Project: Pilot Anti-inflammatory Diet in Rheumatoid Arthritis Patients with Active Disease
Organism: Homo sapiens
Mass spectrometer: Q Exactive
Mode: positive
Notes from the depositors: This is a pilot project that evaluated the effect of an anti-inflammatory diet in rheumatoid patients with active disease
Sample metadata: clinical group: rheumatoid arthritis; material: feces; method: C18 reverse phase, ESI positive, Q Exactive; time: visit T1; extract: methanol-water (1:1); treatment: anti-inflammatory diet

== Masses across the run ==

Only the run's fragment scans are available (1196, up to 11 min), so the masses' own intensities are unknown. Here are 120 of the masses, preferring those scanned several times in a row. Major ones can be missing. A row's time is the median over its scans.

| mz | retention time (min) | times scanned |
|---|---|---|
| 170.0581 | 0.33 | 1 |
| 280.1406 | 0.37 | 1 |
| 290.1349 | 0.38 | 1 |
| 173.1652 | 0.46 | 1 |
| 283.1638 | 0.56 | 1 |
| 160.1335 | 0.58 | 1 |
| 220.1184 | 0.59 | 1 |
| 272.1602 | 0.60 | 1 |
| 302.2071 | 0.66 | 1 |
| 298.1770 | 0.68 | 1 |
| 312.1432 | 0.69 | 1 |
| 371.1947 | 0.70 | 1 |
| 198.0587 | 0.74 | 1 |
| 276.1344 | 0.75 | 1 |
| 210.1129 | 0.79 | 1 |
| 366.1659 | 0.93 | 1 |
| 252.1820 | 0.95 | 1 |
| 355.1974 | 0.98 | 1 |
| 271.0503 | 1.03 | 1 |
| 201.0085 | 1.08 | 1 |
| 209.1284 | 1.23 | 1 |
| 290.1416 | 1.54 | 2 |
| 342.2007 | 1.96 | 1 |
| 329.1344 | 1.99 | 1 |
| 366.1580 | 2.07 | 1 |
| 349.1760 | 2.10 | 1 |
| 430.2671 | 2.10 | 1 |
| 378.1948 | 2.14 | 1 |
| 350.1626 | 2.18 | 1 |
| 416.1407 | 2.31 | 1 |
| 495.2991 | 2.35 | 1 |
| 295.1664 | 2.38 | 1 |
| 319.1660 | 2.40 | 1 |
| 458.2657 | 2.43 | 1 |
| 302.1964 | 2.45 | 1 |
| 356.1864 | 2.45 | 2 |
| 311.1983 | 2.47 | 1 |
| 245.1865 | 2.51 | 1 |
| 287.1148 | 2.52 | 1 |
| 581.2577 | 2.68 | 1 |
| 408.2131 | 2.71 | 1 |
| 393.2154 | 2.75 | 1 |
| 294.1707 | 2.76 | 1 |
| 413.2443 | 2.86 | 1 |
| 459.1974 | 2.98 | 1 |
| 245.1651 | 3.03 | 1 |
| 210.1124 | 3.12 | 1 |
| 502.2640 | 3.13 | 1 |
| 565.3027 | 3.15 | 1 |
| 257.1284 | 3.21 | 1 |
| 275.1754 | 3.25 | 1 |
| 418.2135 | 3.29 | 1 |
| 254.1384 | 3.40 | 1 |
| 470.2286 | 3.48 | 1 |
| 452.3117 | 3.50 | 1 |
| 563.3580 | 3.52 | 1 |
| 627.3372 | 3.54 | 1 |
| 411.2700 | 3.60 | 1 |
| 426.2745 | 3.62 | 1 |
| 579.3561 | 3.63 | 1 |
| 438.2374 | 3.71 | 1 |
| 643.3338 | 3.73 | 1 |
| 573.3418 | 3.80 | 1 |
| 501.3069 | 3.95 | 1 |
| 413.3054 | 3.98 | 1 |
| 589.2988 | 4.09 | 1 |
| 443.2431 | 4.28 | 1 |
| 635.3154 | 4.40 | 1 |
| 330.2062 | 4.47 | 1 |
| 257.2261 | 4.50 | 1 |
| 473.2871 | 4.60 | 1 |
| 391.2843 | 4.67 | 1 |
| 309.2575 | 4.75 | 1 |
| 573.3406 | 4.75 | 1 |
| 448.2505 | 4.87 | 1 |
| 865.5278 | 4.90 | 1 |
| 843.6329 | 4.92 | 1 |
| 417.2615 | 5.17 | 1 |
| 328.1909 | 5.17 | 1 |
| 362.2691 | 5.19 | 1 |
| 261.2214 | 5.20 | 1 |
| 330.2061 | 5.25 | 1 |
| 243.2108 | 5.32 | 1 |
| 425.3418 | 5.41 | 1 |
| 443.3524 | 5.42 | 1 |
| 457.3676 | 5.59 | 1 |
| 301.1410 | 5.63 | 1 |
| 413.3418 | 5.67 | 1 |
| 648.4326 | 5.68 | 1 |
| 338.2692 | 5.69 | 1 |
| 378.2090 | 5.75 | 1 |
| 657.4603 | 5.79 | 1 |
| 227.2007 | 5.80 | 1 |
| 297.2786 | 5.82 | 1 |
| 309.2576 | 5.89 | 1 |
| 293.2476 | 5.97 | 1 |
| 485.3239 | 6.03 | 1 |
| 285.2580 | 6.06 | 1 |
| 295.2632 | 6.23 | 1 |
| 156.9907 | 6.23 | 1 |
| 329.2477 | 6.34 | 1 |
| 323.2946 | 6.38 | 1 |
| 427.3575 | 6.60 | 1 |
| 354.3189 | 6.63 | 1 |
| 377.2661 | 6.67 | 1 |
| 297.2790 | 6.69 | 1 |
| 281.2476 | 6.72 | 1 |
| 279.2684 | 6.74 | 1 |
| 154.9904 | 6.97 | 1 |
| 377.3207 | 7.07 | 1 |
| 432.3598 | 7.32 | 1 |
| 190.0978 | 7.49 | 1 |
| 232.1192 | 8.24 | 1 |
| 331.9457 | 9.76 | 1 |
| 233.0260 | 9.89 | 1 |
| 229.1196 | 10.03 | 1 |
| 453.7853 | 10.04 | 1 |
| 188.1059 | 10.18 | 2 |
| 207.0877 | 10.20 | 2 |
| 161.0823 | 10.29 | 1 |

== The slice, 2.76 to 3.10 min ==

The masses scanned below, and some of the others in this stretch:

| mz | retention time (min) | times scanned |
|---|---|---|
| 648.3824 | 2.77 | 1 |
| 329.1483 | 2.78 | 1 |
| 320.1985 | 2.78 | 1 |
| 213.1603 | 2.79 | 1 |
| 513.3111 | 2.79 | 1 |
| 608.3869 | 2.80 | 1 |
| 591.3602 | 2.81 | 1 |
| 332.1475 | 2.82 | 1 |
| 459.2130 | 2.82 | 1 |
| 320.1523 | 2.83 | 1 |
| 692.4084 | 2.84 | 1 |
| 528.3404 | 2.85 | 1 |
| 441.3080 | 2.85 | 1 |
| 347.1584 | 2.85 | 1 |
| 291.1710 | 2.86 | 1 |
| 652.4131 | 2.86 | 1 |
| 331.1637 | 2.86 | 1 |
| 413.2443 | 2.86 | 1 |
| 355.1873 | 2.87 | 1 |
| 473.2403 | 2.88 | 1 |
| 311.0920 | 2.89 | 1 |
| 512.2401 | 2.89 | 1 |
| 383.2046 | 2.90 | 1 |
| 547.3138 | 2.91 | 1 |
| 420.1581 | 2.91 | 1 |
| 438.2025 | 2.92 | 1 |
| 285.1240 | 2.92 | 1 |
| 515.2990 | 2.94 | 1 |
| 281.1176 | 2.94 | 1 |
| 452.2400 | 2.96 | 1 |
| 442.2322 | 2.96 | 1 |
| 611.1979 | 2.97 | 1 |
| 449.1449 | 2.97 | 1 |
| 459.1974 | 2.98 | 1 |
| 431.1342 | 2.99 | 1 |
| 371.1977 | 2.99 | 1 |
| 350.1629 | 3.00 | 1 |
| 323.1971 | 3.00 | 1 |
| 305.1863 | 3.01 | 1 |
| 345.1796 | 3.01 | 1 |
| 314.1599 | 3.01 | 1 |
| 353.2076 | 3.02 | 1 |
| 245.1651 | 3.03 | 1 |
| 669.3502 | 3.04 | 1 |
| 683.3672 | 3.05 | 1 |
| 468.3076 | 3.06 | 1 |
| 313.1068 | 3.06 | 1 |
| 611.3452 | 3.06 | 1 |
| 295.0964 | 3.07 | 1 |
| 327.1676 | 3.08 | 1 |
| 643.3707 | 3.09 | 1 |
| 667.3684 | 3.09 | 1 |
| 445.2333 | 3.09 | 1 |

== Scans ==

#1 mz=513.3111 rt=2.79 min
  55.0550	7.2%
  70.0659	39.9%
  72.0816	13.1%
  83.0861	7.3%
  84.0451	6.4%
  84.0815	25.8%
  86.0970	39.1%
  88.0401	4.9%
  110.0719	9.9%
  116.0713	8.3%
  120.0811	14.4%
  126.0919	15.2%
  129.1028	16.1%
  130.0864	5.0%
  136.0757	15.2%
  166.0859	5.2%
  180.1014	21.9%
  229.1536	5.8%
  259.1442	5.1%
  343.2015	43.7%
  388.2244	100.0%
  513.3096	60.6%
By mass alone: 130.0864 C6H12NO2+, 129.1028 C6H13N2O+, 126.0919 C7H12NO+, 120.0811 C8H10N+, 116.0713 C5H10NO2+, 110.0719 C5H8N3+, 86.0970 C5H12N+, 84.0815 C5H10N+, 84.0451 C4H6NO+, 83.0861 C6H11+, 72.0816 C4H10N+, 70.0659 C4H8N+, 55.0550 C4H7+. Commonly read as 86.0970 (leucine or isoleucine immonium), 84.0815 (lysine or pipecolate immonium), 70.0659 (proline immonium), though other structures fit.

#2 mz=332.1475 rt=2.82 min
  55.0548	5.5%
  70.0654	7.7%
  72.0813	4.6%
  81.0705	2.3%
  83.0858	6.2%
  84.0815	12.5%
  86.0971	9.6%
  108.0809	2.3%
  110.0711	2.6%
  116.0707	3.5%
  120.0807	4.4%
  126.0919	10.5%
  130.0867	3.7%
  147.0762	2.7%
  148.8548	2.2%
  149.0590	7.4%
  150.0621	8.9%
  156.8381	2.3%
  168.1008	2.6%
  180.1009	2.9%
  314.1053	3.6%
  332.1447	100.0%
By mass alone: 130.0867 C6H12NO2+, 126.0919 C7H12NO+, 120.0807 C8H10N+, 116.0707 C5H10NO2+, 110.0711 C5H8N3+, 108.0809 C7H10N+, 86.0971 C5H12N+, 84.0815 C5H10N+, 83.0858 C6H11+, 81.0705 C6H9+, 72.0813 C4H10N+, 70.0654 C4H8N+, 55.0548 C4H7+. Commonly read as 120.0807 (phenylalanine immonium), 110.0711 (histidine immonium), 86.0971 (leucine or isoleucine immonium), though other structures fit.

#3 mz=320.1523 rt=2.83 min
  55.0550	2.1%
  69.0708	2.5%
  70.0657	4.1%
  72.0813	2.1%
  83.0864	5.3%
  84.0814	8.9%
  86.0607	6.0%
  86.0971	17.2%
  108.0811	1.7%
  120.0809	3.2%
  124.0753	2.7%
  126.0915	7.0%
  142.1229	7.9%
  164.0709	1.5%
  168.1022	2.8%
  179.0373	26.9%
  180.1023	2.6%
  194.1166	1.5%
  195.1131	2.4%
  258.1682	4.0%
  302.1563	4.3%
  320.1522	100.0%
Likely formula C17H22ClN3O ([M+H]+, ion C17H23ClN3O+). Likely class: Quinolines and derivatives.
Peak formulas, by exact mass: 55.0550 C4H7+; 69.0708 C5H9+; 70.0657 C4H8N+; 72.0813 C4H10N+; 83.0864 C6H11+; 84.0814 C5H10N+; 86.0607 C4H8NO+; 86.0971 C5H12N+; 108.0811 C7H10N+; 120.0809 C8H10N+; 124.0753 C7H10NO+ (loss of C10H13ClN2); 126.0915 C7H12NO+ (loss of C10H11ClN2); 142.1229 C8H16NO+ (loss of C9H7ClN2); 179.0373 C9H8ClN2+ (loss of C8H15NO); 320.1522 C17H23ClN3O+ (precursor)
Chance of each structure for C17H22ClN3O [M+H]+: CC(=O)NCCCCCCNc1ccnc2cc(Cl)ccc12 (in silico) (0.14); not listed (0.86)

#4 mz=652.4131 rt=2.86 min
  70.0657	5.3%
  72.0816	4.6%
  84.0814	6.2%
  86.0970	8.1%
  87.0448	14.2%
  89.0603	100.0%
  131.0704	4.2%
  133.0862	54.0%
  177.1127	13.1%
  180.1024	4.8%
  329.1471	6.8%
[M+NH4]+ of C28H58O15, probably HO-PEG14-OH, OCCOCCOCCOCCOCCOCCOCCOCCOCCOCCOCCOCCOCCOCCO.
Peak formulas, by exact mass: 87.0448 C4H7O2+; 89.0603 C4H9O2+ (piece *CCOCCO); 131.0704 C6H11O3+; 133.0862 C6H13O3+ (piece *CCOCCOCCO); 177.1127 C8H17O4+ (piece *CCOCCOCCOCCO); 180.1024 C10H14NO2+
Chance of each structure for C28H58O15 [M+NH4]+: HO-PEG14-OH, OCCOCCOCCOCCOCCOCCOCCOCCOCCOCCOCCOCCOCCOCCO (0.83); not listed (0.17)

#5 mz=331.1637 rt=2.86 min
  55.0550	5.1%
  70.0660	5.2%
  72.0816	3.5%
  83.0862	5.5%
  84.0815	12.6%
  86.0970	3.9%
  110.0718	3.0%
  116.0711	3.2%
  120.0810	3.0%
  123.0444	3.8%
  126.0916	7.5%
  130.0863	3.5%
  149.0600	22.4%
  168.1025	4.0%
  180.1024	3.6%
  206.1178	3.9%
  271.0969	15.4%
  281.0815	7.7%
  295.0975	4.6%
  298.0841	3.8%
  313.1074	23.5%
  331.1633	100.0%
Best ion formula, uncertain: C16H24N2NaO4+. This ion alone may not settle the call.
Peak formulas, by exact mass: 55.0550 C4H7+; 70.0660 C4H8N+; 72.0816 C4H10N+; 83.0862 C6H11+; 84.0815 C5H10N+; 86.0970 C5H12N+; 116.0711 C5H10NO2+; 120.0810 C8H10N+; 123.0444 C7H7O2+; 126.0916 C7H12NO+; 130.0863 C6H12NO2+; 149.0600 C9H9O2+ (loss of C7H15N2NaO2); 168.1025 C9H14NO2+ (loss of C7H10NNaO2); 180.1024 C10H14NO2+ (loss of C6H10NNaO2); 206.1178 C12H16NO2+ (loss of C4H8NNaO2); 331.1633 C16H24N2NaO4+ (precursor)

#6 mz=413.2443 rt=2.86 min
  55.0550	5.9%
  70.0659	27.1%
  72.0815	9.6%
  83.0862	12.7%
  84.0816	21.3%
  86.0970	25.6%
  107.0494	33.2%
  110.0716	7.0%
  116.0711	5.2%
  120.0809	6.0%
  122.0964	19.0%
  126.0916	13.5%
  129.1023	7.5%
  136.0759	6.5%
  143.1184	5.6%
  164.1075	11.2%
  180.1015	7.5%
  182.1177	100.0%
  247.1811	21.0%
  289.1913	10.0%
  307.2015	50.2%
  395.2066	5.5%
Best ion formula, uncertain: C24H33N2O4+.
Peak formulas, by exact mass: 55.0550 C4H7+; 70.0659 C4H8N+; 72.0815 C4H10N+; 83.0862 C6H11+; 84.0816 C5H10N+; 86.0970 C5H12N+; 107.0494 C7H7O+; 116.0711 C5H10NO2+; 120.0809 C8H10N+; 122.0964 C8H12N+; 126.0916 C7H12NO+; 129.1023 C6H13N2O+; 136.0759 C8H10NO+; 143.1184 C7H15N2O+; 164.1075 C10H14NO+; 180.1015 C10H14NO2+; 182.1177 C10H16NO2+; 247.1811 C15H23N2O+ (loss of C9H10O3); 289.1913 C17H25N2O2+ (loss of C7H8O2); 307.2015 C17H27N2O3+ (loss of C7H6O)

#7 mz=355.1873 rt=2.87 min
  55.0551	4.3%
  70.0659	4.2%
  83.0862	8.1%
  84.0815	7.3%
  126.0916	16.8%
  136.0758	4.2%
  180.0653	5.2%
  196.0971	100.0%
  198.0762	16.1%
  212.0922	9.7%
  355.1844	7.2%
Best ion formula, uncertain: C20H28NaO4+. This spectrum alone may not be enough to confirm it. Much of the strong signal is not assigned to this ion.

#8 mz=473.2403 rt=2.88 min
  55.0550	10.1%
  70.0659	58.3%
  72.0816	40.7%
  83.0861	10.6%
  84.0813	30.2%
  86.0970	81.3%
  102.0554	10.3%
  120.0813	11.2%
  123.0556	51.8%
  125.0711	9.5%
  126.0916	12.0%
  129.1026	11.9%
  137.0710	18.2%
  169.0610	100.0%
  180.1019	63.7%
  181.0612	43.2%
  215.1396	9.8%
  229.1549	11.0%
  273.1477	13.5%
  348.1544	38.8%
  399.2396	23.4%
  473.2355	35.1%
Likely formula C24H32N4O6 ([M+H]+, ion C24H33N4O6+). This scan alone may not settle the call.
Peak formulas, by exact mass: 55.0550 C4H7+; 70.0659 C4H8N+; 72.0816 C4H10N+; 83.0861 C6H11+; 84.0813 C5H10N+; 86.0970 C5H12N+; 102.0554 C4H8NO2+; 120.0813 C8H10N+; 123.0556 C6H7N2O+; 125.0711 C6H9N2O+; 126.0916 C7H12NO+; 129.1026 C6H13N2O+; 137.0710 C7H9N2O+; 169.0610 C7H9N2O3+; 180.1019 C10H14NO2+; 181.0612 C8H9N2O3+; 215.1396 C10H19N2O3+; 229.1549 C11H21N2O3+; 273.1477 C15H19N3O2+•; 399.2396 C22H31N4O3+ (loss of C2H2O3); 473.2355 C24H33N4O6+ (precursor)

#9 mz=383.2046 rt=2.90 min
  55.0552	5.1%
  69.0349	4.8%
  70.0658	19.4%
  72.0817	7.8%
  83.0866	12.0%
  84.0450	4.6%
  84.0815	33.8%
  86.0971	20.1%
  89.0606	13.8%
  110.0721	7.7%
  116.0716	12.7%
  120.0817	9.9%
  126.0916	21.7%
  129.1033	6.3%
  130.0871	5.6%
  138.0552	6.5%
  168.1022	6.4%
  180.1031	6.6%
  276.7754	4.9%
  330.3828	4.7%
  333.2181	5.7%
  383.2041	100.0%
By mass alone: 138.0552 C7H8NO2+, 130.0871 C6H12NO2+, 126.0916 C7H12NO+, 120.0817 C8H10N+, 116.0716 C5H10NO2+, 89.0606 C4H9O2+, 86.0971 C5H12N+, 84.0815 C5H10N+, 84.0450 C4H6NO+, 70.0658 C4H8N+. Commonly read as 120.0817 (phenylalanine immonium), 89.0606 (polyethylene glycol unit), 86.0971 (leucine or isoleucine immonium), though other structures fit.

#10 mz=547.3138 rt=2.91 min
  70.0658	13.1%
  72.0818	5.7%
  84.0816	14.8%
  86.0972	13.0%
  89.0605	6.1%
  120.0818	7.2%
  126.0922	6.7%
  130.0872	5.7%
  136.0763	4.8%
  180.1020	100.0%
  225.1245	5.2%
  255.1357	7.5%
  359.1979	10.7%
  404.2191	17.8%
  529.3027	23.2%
By mass alone: 130.0872 C6H12NO2+, 126.0922 C7H12NO+, 120.0818 C8H10N+, 89.0605 C4H9O2+, 86.0972 C5H12N+, 84.0816 C5H10N+, 70.0658 C4H8N+. Candidate ion formulas, none certain: C28H43N4O7+, score 0.23.

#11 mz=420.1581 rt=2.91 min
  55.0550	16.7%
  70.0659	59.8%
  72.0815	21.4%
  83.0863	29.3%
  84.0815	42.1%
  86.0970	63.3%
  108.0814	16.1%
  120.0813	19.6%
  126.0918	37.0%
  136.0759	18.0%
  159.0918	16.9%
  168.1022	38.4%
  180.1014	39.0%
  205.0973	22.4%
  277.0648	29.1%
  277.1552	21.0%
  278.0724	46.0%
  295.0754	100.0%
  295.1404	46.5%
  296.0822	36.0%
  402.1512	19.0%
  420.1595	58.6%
By mass alone: 159.0918 C10H11N2+, 136.0759 C8H10NO+, 126.0918 C7H12NO+, 120.0813 C8H10N+, 108.0814 C7H10N+, 86.0970 C5H12N+, 84.0815 C5H10N+, 83.0863 C6H11+, 72.0815 C4H10N+, 70.0659 C4H8N+, 55.0550 C4H7+. Commonly read as 159.0918 (tryptophan immonium), 136.0759 (tyrosine immonium), 120.0813 (phenylalanine immonium), though other structures fit. Candidate ion formulas, none certain: C20H26N3O5S+, score 0.13.

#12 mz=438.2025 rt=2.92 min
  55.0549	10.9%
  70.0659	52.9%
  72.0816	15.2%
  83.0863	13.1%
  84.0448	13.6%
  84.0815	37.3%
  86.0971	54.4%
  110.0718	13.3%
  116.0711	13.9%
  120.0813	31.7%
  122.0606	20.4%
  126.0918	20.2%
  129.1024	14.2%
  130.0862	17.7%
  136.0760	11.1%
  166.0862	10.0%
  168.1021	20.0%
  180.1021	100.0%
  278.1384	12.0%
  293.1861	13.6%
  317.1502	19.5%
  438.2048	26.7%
Best ion formula, uncertain: C24H28N3O5+.
Peak formulas, by exact mass: 55.0549 C4H7+; 70.0659 C4H8N+; 72.0816 C4H10N+; 83.0863 C6H11+; 84.0448 C4H6NO+; 84.0815 C5H10N+; 86.0971 C5H12N+; 110.0718 C5H8N3+; 116.0711 C5H10NO2+; 120.0813 C8H10N+; 122.0606 C7H8NO+; 126.0918 C7H12NO+; 129.1024 C6H13N2O+; 130.0862 C6H12NO2+; 136.0760 C8H10NO+; 166.0862 C9H12NO2+; 168.1021 C9H14NO2+; 180.1021 C10H14NO2+; 278.1384 C15H20NO4+ (loss of C9H8N2O); 317.1502 C17H21N2O4+ (loss of C7H7NO); 438.2048 C24H28N3O5+ (precursor)

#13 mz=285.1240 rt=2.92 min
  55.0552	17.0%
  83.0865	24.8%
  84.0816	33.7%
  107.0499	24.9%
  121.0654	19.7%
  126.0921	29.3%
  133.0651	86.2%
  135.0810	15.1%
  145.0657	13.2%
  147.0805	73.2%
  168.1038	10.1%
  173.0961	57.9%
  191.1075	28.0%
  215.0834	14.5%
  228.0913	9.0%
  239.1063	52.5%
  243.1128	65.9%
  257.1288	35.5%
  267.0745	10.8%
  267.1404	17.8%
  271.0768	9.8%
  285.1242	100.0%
Ion formula C16H17N2O3+; adduct and structure open. This scan alone may not settle the call.
Peak formulas, by exact mass: 55.0552 C4H7+; 83.0865 C6H11+; 84.0816 C5H10N+; 107.0499 C7H7O+ (loss of C9H10N2O2); 121.0654 C8H9O+ (loss of C8H8N2O2); 126.0921 C7H12NO+ (loss of C9H5NO2); 133.0651 C9H9O+ (loss of C7H8N2O2); 135.0810 C9H11O+ (loss of C7H6N2O2); 145.0657 C10H9O+ (loss of C6H8N2O2); 147.0805 C10H11O+ (loss of C6H6N2O2); 173.0961 C12H13O+ (loss of C4H4N2O2); 191.1075 C12H15O2+ (loss of C4H2N2O); 243.1128 C14H15N2O2+ (loss of C2H2O); 257.1288 C15H17N2O2+ (loss of CO); 285.1242 C16H17N2O3+ (precursor)

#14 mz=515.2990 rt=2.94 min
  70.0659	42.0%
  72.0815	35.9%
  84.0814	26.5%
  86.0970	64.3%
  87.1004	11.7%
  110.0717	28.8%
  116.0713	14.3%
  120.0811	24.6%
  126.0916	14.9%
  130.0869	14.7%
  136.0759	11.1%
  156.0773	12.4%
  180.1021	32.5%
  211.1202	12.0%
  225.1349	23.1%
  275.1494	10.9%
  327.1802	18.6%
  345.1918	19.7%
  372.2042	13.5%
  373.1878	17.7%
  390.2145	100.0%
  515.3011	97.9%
By mass alone: 156.0773 C6H10N3O2+, 136.0759 C8H10NO+, 130.0869 C6H12NO2+, 126.0916 C7H12NO+, 120.0811 C8H10N+, 116.0713 C5H10NO2+, 110.0717 C5H8N3+, 86.0970 C5H12N+, 84.0814 C5H10N+, 72.0815 C4H10N+, 70.0659 C4H8N+. Commonly read as 120.0811 (phenylalanine immonium), 110.0717 (histidine immonium), 86.0970 (leucine or isoleucine immonium), though other structures fit.

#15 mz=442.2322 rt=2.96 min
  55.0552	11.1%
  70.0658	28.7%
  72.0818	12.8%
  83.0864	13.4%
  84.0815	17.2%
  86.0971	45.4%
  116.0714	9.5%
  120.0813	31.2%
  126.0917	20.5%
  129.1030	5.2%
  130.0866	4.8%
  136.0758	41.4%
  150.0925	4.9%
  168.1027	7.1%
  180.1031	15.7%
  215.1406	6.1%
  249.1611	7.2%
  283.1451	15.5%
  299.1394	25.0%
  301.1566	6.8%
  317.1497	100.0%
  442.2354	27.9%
Best ion formula, uncertain: C24H32N3O5+. This scan alone may not settle the call.
Peak formulas, by exact mass: 55.0552 C4H7+; 70.0658 C4H8N+; 72.0818 C4H10N+; 83.0864 C6H11+; 84.0815 C5H10N+; 86.0971 C5H12N+; 116.0714 C5H10NO2+; 120.0813 C8H10N+; 126.0917 C7H12NO+; 129.1030 C6H13N2O+; 130.0866 C6H12NO2+; 136.0758 C8H10NO+; 150.0925 C9H12NO+; 168.1027 C9H14NO2+; 180.1031 C10H14NO2+; 215.1406 C10H19N2O3+; 249.1611 C14H21N2O2+ (loss of C10H11NO3); 283.1451 C17H19N2O2+ (loss of C7H13NO3); 299.1394 C17H19N2O3+ (loss of C7H13NO2); 301.1566 C17H21N2O3+ (loss of C7H11NO2); 317.1497 C17H21N2O4+ (loss of C7H11NO); 442.2354 C24H32N3O5+ (precursor)
Chance of each structure for C24H31N3O5 [M+H]+: Tyr-Phe-Leu, CC(C)CC(NC(=O)C(Cc1ccccc1)NC(=O)C(N)Cc1ccc(O)cc1)C(=O)O (0.05); Phe-Tyr-Leu, CC(C)CC(NC(=O)C(Cc1ccc(O)cc1)NC(=O)C(N)Cc1ccccc1)C(=O)O (0.04); Phe-Tyr-Ile, CCC(C)C(NC(=O)C(Cc1ccc(O)cc1)NC(=O)C(N)Cc1ccccc1)C(=O)O (0.03); not listed (0.88)

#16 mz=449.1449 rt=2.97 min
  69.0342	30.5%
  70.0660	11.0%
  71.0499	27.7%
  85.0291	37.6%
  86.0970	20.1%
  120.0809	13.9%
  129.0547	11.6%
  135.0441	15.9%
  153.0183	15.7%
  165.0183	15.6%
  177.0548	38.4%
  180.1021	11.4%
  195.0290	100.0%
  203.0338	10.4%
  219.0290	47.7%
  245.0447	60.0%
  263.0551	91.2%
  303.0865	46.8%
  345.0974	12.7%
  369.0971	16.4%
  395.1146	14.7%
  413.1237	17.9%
Precursor loses 2 H2O to 413.1237, 3 H2O to 395.1146, C6H10O4 to 303.0865. By mass alone: 129.0547 C6H9O3+, 120.0809 C8H10N+, 86.0970 C5H12N+, 85.0291 C4H5O2+, 71.0499 C4H7O+, 70.0660 C4H8N+, 69.0342 C4H5O+. Commonly read as 86.0970 (leucine or isoleucine immonium), though other structures fit.

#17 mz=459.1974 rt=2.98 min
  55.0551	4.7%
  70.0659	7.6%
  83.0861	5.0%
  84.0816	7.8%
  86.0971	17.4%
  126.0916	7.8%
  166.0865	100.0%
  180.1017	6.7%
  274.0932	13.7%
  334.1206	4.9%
Candidate ion formulas, none certain: C20H31N2O10+, score 0.86. If C20H31N2O10+: peaks explained: 274.0932 C11H16NO7+, 180.1017 C10H14NO2+, 166.0865 C9H12NO2+, 126.0916 C7H12NO+, 86.0971 C5H12N+, 84.0816 C5H10N+, 83.0861 C6H11+, 70.0659 C4H8N+, 55.0551 C4H7+.

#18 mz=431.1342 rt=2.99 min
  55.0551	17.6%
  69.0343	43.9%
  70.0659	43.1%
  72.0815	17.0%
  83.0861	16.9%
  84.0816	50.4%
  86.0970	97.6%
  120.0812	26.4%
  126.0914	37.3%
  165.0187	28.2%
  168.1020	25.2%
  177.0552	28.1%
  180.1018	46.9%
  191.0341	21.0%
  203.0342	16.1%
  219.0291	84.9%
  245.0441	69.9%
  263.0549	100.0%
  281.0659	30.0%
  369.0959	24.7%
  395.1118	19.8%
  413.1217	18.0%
By mass alone: 120.0812 C8H10N+, 86.0970 C5H12N+, 84.0816 C5H10N+, 83.0861 C6H11+, 72.0815 C4H10N+, 70.0659 C4H8N+, 69.0343 C4H5O+. Commonly read as 120.0812 (phenylalanine immonium), 86.0970 (leucine or isoleucine immonium), 84.0816 (lysine or pipecolate immonium), though other structures fit.

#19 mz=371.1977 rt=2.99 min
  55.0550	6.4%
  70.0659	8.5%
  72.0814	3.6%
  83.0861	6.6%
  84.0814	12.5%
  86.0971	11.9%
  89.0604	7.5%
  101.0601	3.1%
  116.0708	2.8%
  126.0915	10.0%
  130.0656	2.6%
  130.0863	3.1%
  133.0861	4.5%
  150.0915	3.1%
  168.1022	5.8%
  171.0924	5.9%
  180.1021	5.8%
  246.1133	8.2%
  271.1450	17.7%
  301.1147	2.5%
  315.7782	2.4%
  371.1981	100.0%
By mass alone: 171.0924 C11H11N2+, 150.0915 C9H12NO+, 133.0861 C6H13O3+, 130.0656 C9H8N+, 126.0915 C7H12NO+, 116.0708 C5H10NO2+, 101.0601 C5H9O2+, 89.0604 C4H9O2+, 86.0971 C5H12N+, 84.0814 C5H10N+, 83.0861 C6H11+, 72.0814 C4H10N+, 70.0659 C4H8N+, 55.0550 C4H7+. Commonly read as 133.0861 (polyethylene glycol unit), 89.0604 (polyethylene glycol unit), 86.0971 (leucine or isoleucine immonium), though other structures fit.

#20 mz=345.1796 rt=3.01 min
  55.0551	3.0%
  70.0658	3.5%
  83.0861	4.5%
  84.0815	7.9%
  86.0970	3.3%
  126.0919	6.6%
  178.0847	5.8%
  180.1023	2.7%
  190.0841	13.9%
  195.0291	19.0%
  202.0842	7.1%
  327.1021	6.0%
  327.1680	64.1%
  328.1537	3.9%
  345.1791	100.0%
By mass alone: 126.0919 C7H12NO+, 86.0970 C5H12N+, 84.0815 C5H10N+, 83.0861 C6H11+, 70.0658 C4H8N+.

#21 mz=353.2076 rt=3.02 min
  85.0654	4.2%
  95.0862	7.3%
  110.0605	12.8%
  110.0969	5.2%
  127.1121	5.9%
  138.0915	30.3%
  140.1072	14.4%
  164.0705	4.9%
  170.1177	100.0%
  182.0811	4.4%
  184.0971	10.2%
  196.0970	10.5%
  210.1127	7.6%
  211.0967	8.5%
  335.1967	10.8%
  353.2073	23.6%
Likely formula C18H28N2O5 ([M+H]+, ion C18H29N2O5+). This scan alone may not settle the call.
Peak formulas, by exact mass: 85.0654 C5H9O+; 95.0862 C7H11+; 110.0605 C6H8NO+; 110.0969 C7H12N+; 127.1121 C8H15O+; 138.0915 C8H12NO+; 140.1072 C8H14NO+; 164.0705 C9H10NO2+ (loss of C9H19NO3); 170.1177 C9H16NO2+ (loss of C9H13NO3); 182.0811 C9H12NO3+ (loss of C9H17NO2); 184.0971 C9H14NO3+ (loss of C9H15NO2); 196.0970 C10H14NO3+ (loss of C8H15NO2); 210.1127 C11H16NO3+ (loss of C7H13NO2); 211.0967 C11H15O4+ (loss of C7H14N2O); 335.1967 C18H27N2O4+ (loss of H2O); 353.2073 C18H29N2O5+ (precursor)

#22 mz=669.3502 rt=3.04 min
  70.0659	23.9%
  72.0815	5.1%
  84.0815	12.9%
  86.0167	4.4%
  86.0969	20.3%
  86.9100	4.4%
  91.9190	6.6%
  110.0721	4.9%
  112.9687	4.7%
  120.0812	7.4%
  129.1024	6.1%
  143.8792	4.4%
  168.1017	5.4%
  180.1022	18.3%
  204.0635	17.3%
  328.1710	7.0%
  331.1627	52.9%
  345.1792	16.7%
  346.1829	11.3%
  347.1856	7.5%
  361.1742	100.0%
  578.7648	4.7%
By mass alone: 129.1024 C6H13N2O+, 120.0812 C8H10N+, 86.0969 C5H12N+, 84.0815 C5H10N+, 72.0815 C4H10N+, 70.0659 C4H8N+. Commonly read as 86.0969 (leucine or isoleucine immonium), 70.0659 (proline immonium), though other structures fit.

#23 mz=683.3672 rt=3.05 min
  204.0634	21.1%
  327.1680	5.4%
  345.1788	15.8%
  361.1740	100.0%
Candidate ion formulas, none certain: C39H52N2NaO7+, score 0.16.

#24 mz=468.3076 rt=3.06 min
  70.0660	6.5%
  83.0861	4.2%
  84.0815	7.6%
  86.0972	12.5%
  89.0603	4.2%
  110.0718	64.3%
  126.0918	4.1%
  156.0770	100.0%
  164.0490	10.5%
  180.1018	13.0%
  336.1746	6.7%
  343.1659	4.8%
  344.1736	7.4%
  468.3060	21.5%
Likely formula C24H41N3O6 ([M+H]+, ion C24H42N3O6+). This scan alone may not settle the call.
Peak formulas, by exact mass: 70.0660 C4H8N+; 83.0861 C6H11+; 84.0815 C5H10N+; 86.0972 C5H12N+; 110.0718 C5H8N3+; 126.0918 C7H12NO+; 156.0770 C6H10N3O2+; 180.1018 C10H14NO2+; 468.3060 C24H42N3O6+ (precursor)

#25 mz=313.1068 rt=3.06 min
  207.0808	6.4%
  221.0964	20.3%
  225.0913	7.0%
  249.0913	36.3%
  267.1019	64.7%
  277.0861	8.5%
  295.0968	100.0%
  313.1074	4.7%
Likely formula C18H16O5 ([M+H]+, ion C18H17O5+).
Peak formulas, by exact mass: 207.0808 C15H11O+ (loss of C3H6O4); 221.0964 C16H13O+ (loss of C2H4O4); 225.0913 C15H13O2+ (loss of C3H4O3); 249.0913 C17H13O2+ (loss of CH2O2 + H2O); 267.1019 C17H15O3+ (loss of CH2O2); 277.0861 C18H13O3+ (loss of 2 H2O); 295.0968 C18H15O4+ (loss of H2O); 313.1074 C18H17O5+ (precursor)

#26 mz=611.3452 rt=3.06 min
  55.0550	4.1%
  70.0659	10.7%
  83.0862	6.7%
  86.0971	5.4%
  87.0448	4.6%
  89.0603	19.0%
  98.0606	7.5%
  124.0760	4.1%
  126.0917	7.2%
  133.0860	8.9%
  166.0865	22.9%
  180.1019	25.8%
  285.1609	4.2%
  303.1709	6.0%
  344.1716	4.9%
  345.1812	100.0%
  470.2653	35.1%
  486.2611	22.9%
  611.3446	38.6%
Likely formula C33H46N4O7 ([M+H]+, ion C33H47N4O7+).
Peak formulas, by exact mass: 55.0550 C4H7+; 70.0659 C4H8N+; 83.0862 C6H11+; 86.0971 C5H12N+; 87.0448 C4H7O2+; 98.0606 C5H8NO+; 124.0760 C7H10NO+; 126.0917 C7H12NO+; 166.0865 C9H12NO2+; 180.1019 C10H14NO2+; 285.1609 C17H21N2O2+; 303.1709 C17H23N2O3+; 344.1716 C16H26NO7+; 345.1812 C19H25N2O4+; 470.2653 C26H36N3O5+ (loss of C7H11NO2); 486.2611 C26H36N3O6+ (loss of C7H11NO); 611.3446 C33H47N4O7+ (precursor)
Chance of each structure for C33H46N4O7 [M+H]+: CCC1C(C=C2NC(Cc3[nH]c(CC4NC(=O)C(C(C)O)=C4C)c(C)c3CCC(=O)O)=C(CCC(=O)O)C2C)NC(=O)C1C (0.09); CCC1C(CC2=NC(Cc3[nH]c(CC4NC(=O)C(CCO)=C4C)c(C)c3CCC(=O)O)C(CCC(=O)O)=C2C)NC(=O)C1C (in silico) (0.07); CCC1=C(C)C(Cc2[nH]c(Cc3[nH]c(CC4NC(=O)C(C)C4CCO)c(C)c3CCC(=O)O)c(CCC(=O)O)c2C)NC1=O (in silico) (0.04); not listed (0.80)

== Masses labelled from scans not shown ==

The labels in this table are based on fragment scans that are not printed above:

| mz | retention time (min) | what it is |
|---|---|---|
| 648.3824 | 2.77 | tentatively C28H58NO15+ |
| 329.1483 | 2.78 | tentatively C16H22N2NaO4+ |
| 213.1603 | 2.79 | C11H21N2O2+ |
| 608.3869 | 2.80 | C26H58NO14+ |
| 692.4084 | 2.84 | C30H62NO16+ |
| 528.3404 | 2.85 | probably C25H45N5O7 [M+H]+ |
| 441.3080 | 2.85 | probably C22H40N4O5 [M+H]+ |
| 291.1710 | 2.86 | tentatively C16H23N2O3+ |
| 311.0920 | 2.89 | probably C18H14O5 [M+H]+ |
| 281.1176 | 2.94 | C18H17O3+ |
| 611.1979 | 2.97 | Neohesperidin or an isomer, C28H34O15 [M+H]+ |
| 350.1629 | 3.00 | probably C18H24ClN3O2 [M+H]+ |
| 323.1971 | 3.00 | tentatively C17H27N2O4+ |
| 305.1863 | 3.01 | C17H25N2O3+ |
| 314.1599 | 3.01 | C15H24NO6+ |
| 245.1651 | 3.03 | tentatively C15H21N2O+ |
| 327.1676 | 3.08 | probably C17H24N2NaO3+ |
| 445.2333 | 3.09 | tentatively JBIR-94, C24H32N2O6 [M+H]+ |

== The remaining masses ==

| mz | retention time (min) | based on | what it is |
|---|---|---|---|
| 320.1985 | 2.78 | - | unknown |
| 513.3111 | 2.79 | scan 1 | unknown |
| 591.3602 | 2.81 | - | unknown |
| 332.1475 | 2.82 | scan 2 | unknown |
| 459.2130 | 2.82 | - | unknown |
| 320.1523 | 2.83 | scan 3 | probably C17H22ClN3O [M+H]+ |
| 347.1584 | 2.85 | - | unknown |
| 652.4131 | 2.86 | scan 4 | likely HO-PEG14-OH, C28H58O15 [M+NH4]+, usually a lab contaminant |
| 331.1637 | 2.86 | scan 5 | tentatively C16H24N2NaO4+ |
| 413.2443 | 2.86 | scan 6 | tentatively C24H33N2O4+ |
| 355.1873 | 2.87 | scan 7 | tentatively C20H28NaO4+ (the spectrum may be mixed) |
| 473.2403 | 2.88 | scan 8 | probably C24H32N4O6 [M+H]+ |
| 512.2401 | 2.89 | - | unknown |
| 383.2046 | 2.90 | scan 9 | unknown |
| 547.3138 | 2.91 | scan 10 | unknown |
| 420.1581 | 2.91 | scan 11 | unknown |
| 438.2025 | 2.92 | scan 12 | tentatively C24H28N3O5+ |
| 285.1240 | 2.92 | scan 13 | probably C16H17N2O3+ |
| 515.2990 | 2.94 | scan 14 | unknown |
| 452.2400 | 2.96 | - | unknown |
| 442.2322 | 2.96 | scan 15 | tentatively C24H32N3O5+ |
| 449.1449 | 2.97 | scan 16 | unknown |
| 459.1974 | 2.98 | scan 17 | unknown |
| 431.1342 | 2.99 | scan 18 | unknown |
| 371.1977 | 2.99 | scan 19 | unknown |
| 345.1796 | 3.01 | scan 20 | unknown |
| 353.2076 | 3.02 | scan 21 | probably C18H28N2O5 [M+H]+ |
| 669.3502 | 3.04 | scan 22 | unknown |
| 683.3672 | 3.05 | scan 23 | unknown |
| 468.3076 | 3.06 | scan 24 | probably C24H41N3O6 [M+H]+ |
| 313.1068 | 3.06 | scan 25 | probably C18H16O5 [M+H]+ |
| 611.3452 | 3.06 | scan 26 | probably C33H46N4O7 [M+H]+ |
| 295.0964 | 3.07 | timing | probably [M+H-H2O]+ of the molecule that gives 313.1068 (C18H16O5) |
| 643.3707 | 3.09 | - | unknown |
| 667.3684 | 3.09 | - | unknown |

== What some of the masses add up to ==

- At 3.06 min, 2 masses probably come from one molecule, C18H16O5: 313.1068 [M+H]+ and 295.0964 [M+H-H2O]+.